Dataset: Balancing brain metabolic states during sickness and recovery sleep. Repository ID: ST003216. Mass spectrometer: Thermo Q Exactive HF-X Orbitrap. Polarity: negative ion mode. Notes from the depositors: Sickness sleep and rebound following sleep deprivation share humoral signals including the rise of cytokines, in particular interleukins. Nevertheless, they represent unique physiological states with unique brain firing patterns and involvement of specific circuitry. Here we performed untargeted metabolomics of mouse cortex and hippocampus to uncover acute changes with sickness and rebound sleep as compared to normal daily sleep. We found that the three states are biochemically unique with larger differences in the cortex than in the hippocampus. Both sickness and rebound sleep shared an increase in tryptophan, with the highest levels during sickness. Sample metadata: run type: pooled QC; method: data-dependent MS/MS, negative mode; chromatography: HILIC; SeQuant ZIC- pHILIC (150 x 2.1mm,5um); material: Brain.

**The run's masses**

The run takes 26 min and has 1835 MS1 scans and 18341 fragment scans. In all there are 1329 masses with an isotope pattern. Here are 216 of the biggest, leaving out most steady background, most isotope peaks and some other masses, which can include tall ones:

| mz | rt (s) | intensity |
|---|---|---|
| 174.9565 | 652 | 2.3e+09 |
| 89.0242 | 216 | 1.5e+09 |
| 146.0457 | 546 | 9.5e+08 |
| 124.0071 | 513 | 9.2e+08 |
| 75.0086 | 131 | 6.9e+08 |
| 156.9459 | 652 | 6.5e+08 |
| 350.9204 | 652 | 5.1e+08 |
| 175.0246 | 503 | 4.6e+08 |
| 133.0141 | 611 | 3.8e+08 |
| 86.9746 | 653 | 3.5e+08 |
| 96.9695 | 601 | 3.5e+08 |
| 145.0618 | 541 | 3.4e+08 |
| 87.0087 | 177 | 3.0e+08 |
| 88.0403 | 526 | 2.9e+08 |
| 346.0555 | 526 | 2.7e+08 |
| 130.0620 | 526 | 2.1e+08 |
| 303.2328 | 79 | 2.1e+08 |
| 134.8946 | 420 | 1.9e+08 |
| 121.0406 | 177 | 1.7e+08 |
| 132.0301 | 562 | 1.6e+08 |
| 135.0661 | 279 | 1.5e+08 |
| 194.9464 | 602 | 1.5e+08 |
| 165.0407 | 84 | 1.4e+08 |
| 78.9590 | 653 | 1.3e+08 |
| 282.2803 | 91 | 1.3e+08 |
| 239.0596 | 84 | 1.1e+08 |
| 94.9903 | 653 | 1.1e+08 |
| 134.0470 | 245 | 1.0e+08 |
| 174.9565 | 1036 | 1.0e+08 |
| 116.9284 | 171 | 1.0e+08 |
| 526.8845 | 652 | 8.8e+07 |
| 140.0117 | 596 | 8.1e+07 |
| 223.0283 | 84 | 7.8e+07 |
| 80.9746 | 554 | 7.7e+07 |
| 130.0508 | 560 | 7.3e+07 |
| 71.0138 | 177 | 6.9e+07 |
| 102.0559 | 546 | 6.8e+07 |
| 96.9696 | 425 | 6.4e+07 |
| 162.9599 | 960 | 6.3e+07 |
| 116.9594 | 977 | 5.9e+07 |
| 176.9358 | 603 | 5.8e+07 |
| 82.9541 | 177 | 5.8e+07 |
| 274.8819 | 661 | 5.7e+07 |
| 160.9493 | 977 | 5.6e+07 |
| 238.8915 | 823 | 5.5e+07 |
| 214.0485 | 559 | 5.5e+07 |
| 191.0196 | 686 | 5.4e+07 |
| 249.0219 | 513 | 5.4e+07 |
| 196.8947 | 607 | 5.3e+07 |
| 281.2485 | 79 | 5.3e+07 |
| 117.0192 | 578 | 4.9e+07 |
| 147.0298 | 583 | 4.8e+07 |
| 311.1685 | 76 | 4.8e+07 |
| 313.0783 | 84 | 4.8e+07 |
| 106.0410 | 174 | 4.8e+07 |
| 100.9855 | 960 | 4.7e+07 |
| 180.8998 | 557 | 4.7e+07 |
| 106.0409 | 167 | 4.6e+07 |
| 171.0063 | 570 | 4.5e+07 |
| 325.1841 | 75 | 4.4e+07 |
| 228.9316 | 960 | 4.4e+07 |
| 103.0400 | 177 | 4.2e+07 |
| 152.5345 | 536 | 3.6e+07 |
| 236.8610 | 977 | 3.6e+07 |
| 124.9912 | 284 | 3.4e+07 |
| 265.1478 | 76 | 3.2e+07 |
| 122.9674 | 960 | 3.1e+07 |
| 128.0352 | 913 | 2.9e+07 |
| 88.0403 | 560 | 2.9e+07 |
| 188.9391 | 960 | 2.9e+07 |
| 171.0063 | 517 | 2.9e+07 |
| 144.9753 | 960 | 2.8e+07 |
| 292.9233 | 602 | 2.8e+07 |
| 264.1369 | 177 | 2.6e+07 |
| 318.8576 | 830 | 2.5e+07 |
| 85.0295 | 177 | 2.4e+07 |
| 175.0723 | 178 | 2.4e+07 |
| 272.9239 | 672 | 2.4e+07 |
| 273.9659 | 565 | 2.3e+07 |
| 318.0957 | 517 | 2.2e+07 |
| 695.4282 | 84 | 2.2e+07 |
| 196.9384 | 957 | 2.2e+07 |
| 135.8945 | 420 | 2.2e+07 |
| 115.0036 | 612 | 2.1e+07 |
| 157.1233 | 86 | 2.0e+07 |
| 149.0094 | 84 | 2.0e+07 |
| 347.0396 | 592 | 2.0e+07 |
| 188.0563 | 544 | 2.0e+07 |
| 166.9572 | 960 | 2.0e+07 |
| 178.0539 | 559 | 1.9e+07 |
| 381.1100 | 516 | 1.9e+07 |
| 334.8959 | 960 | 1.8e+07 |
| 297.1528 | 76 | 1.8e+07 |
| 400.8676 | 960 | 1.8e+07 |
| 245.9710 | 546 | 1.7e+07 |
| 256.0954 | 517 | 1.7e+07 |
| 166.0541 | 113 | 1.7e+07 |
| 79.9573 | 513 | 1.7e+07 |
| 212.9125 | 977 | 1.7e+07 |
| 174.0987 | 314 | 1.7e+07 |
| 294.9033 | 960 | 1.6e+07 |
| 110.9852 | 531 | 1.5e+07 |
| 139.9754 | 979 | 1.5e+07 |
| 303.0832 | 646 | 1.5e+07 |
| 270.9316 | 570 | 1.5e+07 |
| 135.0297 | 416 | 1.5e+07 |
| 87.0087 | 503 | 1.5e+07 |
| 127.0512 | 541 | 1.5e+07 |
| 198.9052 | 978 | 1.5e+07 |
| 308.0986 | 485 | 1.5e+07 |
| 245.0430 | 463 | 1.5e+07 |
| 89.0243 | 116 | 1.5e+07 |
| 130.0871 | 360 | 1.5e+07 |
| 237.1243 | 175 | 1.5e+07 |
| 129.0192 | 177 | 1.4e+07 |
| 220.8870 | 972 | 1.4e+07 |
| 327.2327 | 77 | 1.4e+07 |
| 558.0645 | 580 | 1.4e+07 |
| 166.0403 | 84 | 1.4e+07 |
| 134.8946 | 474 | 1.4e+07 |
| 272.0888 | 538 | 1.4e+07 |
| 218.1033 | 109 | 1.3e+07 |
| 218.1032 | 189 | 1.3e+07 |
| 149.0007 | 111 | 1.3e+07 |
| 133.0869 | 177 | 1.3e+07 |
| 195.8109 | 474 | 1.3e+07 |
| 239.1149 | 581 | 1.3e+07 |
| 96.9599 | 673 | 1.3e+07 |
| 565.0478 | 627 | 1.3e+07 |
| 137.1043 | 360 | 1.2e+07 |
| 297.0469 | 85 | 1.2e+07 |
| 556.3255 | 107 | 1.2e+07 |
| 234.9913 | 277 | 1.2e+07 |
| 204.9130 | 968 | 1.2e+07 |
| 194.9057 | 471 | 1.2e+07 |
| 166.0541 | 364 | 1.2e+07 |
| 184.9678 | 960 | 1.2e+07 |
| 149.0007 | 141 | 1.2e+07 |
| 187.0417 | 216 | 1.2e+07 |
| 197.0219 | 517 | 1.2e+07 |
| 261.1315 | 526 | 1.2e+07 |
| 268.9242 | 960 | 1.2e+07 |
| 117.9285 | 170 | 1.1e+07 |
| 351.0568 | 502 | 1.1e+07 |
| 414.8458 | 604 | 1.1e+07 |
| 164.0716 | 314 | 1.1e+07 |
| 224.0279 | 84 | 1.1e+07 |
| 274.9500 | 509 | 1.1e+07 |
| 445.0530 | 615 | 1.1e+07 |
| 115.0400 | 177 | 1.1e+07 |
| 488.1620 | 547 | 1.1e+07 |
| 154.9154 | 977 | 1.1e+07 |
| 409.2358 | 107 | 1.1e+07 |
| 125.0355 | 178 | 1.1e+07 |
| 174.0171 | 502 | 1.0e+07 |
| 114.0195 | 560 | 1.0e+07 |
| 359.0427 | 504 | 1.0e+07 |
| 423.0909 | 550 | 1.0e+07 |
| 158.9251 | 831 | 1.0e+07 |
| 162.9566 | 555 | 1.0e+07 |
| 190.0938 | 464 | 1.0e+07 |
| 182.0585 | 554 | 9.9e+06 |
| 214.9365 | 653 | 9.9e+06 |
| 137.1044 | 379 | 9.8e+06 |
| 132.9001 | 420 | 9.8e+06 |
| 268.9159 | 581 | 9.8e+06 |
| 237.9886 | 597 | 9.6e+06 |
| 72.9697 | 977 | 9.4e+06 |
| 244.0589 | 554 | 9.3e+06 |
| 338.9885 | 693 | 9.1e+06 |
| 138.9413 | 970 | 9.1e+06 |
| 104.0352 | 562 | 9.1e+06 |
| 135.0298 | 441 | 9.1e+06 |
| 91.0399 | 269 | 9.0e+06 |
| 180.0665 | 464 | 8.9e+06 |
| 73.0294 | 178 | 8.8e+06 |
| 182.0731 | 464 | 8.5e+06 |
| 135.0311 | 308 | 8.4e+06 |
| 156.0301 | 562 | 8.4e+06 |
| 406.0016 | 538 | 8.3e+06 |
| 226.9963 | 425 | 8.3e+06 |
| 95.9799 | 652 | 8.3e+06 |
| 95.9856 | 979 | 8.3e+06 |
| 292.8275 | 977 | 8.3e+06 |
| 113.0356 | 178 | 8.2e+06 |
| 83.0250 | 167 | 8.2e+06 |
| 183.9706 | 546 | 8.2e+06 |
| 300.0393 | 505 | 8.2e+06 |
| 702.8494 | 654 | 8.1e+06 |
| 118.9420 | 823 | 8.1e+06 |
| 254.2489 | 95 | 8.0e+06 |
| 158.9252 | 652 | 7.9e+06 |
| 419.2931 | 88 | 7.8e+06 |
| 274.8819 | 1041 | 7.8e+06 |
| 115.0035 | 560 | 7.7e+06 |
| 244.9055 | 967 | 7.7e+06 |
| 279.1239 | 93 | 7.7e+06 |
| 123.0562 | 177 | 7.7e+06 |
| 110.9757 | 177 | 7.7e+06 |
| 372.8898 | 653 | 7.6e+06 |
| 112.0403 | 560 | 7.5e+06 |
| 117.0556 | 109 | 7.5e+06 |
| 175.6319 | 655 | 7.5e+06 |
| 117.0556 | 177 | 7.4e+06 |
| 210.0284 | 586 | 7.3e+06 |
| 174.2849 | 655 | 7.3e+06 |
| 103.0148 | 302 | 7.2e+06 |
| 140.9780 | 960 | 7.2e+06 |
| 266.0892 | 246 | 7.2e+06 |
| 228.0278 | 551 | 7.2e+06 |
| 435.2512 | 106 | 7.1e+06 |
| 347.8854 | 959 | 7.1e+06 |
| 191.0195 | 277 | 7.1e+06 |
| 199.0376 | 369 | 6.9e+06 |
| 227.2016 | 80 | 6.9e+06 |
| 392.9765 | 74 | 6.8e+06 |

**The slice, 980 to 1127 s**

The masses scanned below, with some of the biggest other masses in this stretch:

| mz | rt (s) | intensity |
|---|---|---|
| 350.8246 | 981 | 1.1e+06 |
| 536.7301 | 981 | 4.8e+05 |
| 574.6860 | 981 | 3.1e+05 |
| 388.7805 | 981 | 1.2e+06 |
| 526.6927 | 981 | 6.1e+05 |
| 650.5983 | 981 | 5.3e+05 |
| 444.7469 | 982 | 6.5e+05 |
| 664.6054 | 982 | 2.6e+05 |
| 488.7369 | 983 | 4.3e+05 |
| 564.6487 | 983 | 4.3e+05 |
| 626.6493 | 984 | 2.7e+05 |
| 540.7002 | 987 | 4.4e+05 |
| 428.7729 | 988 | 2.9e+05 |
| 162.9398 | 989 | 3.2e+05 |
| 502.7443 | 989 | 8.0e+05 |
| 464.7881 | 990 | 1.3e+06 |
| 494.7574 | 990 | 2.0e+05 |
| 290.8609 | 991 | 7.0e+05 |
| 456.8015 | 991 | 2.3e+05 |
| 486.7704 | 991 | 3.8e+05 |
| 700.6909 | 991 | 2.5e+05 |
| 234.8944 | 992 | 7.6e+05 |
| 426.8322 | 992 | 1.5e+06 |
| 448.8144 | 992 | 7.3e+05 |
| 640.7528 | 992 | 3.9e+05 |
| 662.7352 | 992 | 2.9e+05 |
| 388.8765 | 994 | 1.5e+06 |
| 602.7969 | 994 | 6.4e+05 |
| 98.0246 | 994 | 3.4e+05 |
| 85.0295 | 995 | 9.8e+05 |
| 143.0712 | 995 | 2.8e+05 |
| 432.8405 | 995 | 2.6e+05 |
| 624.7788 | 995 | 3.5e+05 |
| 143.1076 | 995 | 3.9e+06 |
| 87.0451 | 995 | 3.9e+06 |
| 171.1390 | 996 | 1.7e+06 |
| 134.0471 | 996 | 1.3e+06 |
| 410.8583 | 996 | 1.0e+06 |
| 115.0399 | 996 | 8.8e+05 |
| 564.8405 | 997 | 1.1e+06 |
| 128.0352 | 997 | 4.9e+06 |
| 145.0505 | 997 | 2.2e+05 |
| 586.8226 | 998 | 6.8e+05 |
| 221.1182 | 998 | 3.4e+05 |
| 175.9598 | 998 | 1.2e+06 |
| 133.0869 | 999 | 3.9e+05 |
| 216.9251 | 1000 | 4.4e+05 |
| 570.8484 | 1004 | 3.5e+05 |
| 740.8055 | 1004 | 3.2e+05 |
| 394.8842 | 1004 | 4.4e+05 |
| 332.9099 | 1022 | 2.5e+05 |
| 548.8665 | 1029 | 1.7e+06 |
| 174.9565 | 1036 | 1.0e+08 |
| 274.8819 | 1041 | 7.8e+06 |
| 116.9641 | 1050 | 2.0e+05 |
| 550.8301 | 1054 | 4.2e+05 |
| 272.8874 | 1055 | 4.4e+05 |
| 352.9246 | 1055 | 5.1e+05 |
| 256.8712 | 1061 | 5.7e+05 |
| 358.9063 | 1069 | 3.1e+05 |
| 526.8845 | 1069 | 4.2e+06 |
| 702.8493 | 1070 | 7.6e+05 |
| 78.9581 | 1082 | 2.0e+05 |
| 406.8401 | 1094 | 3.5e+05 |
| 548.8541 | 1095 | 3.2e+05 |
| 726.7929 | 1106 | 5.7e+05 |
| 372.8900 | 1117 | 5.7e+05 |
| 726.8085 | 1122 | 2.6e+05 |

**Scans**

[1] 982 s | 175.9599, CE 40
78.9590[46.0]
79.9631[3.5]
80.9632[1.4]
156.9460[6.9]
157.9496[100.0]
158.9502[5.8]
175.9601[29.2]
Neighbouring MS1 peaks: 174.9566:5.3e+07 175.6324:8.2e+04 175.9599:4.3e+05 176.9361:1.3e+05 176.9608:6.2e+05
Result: Likely inorganic or metal-containing ion.

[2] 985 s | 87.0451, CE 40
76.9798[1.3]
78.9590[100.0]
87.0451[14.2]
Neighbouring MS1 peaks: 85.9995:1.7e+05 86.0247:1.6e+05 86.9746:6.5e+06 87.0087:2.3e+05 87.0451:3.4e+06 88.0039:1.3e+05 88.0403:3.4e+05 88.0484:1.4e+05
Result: Ion formula probably C4H7O2-. Some main peaks are unassigned, so the spectrum may be mixed. The spectrum may be mixed.

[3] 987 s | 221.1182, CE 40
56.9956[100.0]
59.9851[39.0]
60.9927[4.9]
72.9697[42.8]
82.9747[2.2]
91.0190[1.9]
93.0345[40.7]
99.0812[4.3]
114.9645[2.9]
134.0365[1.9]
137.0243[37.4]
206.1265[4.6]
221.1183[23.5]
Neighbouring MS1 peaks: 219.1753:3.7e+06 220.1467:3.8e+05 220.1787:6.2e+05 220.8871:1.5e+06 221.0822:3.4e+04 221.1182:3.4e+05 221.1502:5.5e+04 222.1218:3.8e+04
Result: C13H17O3-; most likely C13H18O3 as [M-H]-. No structure assigned. The spectrum may be mixed.

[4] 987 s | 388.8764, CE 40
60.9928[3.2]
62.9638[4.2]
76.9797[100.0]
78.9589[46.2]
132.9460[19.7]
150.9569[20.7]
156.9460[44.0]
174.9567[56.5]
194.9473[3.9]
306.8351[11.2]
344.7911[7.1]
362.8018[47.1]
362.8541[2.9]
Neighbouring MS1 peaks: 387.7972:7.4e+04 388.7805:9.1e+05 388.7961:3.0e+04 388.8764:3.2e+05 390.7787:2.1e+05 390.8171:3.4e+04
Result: Likely inorganic or metal-containing ion. The spectrum may be mixed.

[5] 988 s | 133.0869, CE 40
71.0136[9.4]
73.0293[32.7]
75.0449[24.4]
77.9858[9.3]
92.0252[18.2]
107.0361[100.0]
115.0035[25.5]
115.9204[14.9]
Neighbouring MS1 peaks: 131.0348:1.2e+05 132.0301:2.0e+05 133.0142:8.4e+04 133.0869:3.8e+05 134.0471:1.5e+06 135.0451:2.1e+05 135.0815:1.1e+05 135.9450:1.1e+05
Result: Ion formula probably C6H13O3-. Some main peaks are unassigned, so the spectrum may be mixed.

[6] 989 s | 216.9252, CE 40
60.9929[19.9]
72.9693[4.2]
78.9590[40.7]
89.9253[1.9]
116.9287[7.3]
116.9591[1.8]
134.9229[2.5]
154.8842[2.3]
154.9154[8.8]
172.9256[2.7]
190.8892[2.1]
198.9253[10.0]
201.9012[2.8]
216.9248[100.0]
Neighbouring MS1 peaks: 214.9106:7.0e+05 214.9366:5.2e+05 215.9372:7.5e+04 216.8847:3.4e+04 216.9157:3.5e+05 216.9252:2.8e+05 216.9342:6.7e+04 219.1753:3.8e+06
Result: Likely inorganic or metal-containing ion. The spectrum may be mixed.

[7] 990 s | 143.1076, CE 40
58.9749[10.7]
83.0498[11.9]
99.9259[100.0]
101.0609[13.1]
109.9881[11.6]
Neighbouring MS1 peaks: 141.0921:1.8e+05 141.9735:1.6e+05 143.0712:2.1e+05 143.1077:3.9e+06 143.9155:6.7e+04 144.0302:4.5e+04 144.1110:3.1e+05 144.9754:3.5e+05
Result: Neutral losses: C3H6 to 101.0609. C8H15O2-; most likely C8H16O2 as [M-H]-. No structure assigned. Some main peaks are unassigned, so the spectrum may be mixed.

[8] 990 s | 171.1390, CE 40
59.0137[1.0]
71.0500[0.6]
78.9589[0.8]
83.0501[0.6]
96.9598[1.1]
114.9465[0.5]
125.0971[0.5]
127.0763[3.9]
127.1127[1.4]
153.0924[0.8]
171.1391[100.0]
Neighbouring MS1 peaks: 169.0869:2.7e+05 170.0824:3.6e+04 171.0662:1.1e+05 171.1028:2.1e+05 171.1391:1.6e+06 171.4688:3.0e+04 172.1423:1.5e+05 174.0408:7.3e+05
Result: C10H19O2-; most likely C10H20O2 as [M-H]-. No structure assigned.

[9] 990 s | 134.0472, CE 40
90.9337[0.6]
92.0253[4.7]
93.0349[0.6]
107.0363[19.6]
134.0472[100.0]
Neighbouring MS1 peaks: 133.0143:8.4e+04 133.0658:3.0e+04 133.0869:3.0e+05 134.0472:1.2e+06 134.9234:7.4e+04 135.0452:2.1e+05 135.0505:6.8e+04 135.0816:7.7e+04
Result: Ion formula C5H4N5-; adduct and structure open.

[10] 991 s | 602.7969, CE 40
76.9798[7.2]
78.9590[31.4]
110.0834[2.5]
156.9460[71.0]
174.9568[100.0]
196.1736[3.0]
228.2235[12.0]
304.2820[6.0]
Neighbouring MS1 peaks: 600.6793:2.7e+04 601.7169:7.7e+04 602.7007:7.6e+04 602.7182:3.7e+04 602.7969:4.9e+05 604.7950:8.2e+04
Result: Likely inorganic or metal-containing ion.

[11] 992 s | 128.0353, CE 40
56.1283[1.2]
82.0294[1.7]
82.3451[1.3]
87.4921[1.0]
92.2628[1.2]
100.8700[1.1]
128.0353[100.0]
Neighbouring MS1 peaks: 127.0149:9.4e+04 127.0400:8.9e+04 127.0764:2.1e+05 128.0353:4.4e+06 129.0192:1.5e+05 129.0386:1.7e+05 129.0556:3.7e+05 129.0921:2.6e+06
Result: Neutral losses: CH2O2 to 82.0294. Ion formula C5H6NO3-; adduct and structure open. This scan alone may not settle the call.

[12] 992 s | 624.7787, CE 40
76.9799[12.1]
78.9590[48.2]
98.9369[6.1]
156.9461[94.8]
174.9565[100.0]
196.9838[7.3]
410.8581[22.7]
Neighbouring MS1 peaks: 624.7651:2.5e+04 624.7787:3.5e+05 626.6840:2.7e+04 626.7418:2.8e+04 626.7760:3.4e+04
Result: Likely inorganic or metal-containing ion.

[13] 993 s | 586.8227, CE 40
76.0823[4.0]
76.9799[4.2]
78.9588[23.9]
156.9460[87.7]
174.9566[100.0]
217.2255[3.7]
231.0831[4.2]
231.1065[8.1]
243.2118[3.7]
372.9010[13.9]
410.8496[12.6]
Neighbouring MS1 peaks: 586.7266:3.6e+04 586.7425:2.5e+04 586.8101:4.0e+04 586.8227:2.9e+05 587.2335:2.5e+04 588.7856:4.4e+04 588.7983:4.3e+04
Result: Likely inorganic or metal-containing ion.

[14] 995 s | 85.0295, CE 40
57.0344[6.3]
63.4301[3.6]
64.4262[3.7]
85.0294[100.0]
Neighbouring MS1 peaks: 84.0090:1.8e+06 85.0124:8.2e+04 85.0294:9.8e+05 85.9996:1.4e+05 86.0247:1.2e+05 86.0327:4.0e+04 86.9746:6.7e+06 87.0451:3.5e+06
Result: Neutral losses: CO to 57.0344. Ion formula C4H5O2-; adduct and structure open. May be an in-source fragment.

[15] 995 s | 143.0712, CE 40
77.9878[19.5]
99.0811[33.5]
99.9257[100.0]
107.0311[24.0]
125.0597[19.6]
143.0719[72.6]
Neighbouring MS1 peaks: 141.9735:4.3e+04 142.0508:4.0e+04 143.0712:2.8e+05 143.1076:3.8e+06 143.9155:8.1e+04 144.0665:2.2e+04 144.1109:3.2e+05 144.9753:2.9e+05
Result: Neutral losses: CO2 to 99.0811. Ion formula C7H11O3-; adduct and structure open. This scan alone may not settle the call. The spectrum may be mixed.

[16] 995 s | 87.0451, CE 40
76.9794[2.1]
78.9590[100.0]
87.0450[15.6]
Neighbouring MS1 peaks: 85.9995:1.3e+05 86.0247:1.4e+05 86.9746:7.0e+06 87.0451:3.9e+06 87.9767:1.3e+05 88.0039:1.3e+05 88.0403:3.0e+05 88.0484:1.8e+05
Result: Ion formula probably C4H7O2-. Some main peaks are unassigned, so the spectrum may be mixed. The spectrum may be mixed.

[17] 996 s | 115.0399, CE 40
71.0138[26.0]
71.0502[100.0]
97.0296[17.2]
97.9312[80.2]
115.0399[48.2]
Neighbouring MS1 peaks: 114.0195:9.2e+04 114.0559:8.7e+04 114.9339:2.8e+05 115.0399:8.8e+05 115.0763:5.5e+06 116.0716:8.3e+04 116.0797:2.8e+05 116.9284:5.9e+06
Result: C5H7O3-; most likely C5H8O3 as [M-H]-. No structure assigned.
Candidates for C5H8O3 [M-H]-, with the chance of each:
  5-oxopentanoate, O=CCCCC(=O)O: 15%
  4-hydroxypent-2-enoic acid, CC(O)C=CC(=O)O: 7%
  3-hydroxypent-3-enoic acid, CC=C(O)CC(=O)O: 7%
  something else: 71%

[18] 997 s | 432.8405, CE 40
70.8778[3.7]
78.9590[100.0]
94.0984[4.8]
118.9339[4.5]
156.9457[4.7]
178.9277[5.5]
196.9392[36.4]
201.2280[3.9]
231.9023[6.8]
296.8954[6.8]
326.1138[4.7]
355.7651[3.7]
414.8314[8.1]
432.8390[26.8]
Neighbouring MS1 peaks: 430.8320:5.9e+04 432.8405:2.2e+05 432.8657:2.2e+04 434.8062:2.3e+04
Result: Likely inorganic or metal-containing ion.

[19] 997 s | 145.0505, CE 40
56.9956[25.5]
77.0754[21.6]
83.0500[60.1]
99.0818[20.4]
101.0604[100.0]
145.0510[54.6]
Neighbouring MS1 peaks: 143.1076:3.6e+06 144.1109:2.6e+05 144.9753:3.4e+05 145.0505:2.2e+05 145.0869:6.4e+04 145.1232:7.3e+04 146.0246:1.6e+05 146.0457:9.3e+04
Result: Ion formula C6H9O4-; adduct and structure open.

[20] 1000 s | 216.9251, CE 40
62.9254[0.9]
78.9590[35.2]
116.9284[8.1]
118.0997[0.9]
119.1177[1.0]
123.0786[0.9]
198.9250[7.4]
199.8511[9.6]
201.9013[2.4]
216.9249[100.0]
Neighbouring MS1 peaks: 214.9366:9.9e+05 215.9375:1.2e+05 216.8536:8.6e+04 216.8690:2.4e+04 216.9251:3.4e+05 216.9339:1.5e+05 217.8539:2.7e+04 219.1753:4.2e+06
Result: Likely inorganic or metal-containing ion.

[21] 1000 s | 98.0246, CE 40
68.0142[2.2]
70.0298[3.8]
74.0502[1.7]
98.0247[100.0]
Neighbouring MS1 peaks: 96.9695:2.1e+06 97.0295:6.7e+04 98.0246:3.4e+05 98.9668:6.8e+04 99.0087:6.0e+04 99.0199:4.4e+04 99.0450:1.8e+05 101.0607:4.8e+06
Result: Ion formula C4H4NO2-; adduct and structure open.

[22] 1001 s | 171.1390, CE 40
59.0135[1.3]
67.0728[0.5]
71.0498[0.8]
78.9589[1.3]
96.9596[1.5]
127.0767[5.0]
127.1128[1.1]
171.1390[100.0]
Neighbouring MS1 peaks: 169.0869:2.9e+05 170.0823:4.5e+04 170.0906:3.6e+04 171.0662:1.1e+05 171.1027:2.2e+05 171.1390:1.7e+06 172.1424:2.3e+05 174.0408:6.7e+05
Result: C10H19O2-; most likely C10H20O2 as [M-H]-. No structure assigned.

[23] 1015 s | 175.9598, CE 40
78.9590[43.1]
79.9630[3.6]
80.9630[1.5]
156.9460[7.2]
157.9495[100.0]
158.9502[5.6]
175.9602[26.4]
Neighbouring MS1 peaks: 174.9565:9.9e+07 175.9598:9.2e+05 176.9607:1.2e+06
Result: Likely inorganic or metal-containing ion.

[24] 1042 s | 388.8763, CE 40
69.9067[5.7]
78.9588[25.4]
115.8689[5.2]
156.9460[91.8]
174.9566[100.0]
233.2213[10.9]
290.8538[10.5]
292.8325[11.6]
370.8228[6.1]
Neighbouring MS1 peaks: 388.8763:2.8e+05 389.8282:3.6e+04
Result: Likely inorganic or metal-containing ion.

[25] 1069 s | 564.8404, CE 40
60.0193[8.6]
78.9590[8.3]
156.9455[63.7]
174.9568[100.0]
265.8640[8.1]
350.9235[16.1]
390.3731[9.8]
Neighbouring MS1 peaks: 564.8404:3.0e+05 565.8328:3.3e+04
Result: Likely inorganic or metal-containing ion.

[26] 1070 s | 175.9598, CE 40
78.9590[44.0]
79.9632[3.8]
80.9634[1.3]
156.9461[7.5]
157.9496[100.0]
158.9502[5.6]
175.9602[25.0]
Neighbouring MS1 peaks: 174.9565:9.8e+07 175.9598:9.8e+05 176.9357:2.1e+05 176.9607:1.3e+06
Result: Neutral losses: H2O to 157.9496. Ion formula CH5O6P2-; adduct and structure open. What was isolated is the M+1 isotope of that ion.

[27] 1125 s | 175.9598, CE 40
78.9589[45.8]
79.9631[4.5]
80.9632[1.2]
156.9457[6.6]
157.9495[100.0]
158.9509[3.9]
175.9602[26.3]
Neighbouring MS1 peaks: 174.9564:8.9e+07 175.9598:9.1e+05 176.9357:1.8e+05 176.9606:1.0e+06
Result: Neutral losses: H2O to 157.9495. Ion formula probably CH5O6P2-. What was isolated is the M+1 isotope of that ion.

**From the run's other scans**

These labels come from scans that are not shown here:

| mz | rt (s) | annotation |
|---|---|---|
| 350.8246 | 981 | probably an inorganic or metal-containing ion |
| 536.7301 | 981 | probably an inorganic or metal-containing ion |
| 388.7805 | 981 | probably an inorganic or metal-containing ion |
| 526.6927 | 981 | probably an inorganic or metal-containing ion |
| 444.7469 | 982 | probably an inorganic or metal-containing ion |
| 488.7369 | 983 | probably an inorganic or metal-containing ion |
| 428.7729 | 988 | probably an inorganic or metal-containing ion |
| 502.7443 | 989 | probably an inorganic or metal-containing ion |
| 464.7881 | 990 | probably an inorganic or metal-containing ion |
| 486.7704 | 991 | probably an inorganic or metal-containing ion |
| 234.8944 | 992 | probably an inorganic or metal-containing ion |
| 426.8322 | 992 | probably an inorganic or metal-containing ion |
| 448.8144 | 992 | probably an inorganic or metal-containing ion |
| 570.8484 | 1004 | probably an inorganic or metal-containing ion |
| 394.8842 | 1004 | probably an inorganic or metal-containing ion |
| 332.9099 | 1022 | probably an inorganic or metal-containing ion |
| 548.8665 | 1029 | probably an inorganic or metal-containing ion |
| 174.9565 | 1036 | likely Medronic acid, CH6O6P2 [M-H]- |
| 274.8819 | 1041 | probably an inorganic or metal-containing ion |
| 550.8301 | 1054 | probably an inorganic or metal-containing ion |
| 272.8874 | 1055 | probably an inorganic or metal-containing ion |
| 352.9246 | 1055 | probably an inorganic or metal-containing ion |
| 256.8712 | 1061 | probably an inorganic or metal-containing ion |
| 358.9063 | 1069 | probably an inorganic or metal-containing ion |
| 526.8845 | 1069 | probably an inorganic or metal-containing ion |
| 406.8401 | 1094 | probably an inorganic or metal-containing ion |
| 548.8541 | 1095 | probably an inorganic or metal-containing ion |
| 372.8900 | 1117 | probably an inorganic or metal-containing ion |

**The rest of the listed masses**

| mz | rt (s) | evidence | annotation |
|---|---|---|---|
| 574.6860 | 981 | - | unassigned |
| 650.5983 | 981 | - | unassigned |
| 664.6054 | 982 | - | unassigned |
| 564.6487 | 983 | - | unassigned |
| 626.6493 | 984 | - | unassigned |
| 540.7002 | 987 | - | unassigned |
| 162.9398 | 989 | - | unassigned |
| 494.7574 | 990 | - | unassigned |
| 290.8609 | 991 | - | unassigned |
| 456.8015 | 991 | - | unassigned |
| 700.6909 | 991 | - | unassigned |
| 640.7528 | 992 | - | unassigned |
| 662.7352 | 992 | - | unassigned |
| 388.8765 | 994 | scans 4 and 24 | probably an inorganic or metal-containing ion |
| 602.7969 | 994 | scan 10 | probably an inorganic or metal-containing ion |
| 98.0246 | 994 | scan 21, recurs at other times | C4H4NO2- (perhaps background, or a peak's tail) |
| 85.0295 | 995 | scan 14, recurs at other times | probably C4H5O2- (perhaps background, or a peak's tail) |
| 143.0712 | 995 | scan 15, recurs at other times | probably C7H11O3- (the spectrum may be mixed) (perhaps background, or a peak's tail) |
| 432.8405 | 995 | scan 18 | probably an inorganic or metal-containing ion |
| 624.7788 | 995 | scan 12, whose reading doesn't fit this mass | unassigned |
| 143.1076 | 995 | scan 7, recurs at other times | probably C8H16O2 [M-H]- (the spectrum may be mixed) (perhaps background, or a peak's tail) |
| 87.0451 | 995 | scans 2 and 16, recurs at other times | tentatively C4H7O2- (the spectrum may be mixed) (perhaps background, or a peak's tail) |
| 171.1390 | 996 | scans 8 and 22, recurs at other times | probably C10H20O2 [M-H]- (perhaps background, or a peak's tail) |
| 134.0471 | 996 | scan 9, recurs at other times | C5H4N5- (perhaps background, or a peak's tail) |
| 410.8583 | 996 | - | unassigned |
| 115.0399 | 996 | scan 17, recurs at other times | probably C5H8O3 [M-H]- (perhaps background, or a peak's tail) |
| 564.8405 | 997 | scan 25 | probably an inorganic or metal-containing ion |
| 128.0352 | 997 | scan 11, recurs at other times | probably C5H6NO3- (perhaps background, or a peak's tail) |
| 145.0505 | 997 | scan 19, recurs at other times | C6H9O4- (perhaps background, or a peak's tail) |
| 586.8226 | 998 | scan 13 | probably an inorganic or metal-containing ion |
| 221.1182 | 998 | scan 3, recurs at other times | probably C13H18O3 [M-H]- (the spectrum may be mixed) (perhaps background, or a peak's tail) |
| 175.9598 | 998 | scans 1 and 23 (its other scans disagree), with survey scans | probably an isotope peak of 174.9565 |
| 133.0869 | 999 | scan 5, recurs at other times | tentatively C6H13O3- (the spectrum may be mixed) (perhaps background, or a peak's tail) |
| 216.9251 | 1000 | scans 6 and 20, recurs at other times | probably an inorganic or metal-containing ion (perhaps background, or a peak's tail) |
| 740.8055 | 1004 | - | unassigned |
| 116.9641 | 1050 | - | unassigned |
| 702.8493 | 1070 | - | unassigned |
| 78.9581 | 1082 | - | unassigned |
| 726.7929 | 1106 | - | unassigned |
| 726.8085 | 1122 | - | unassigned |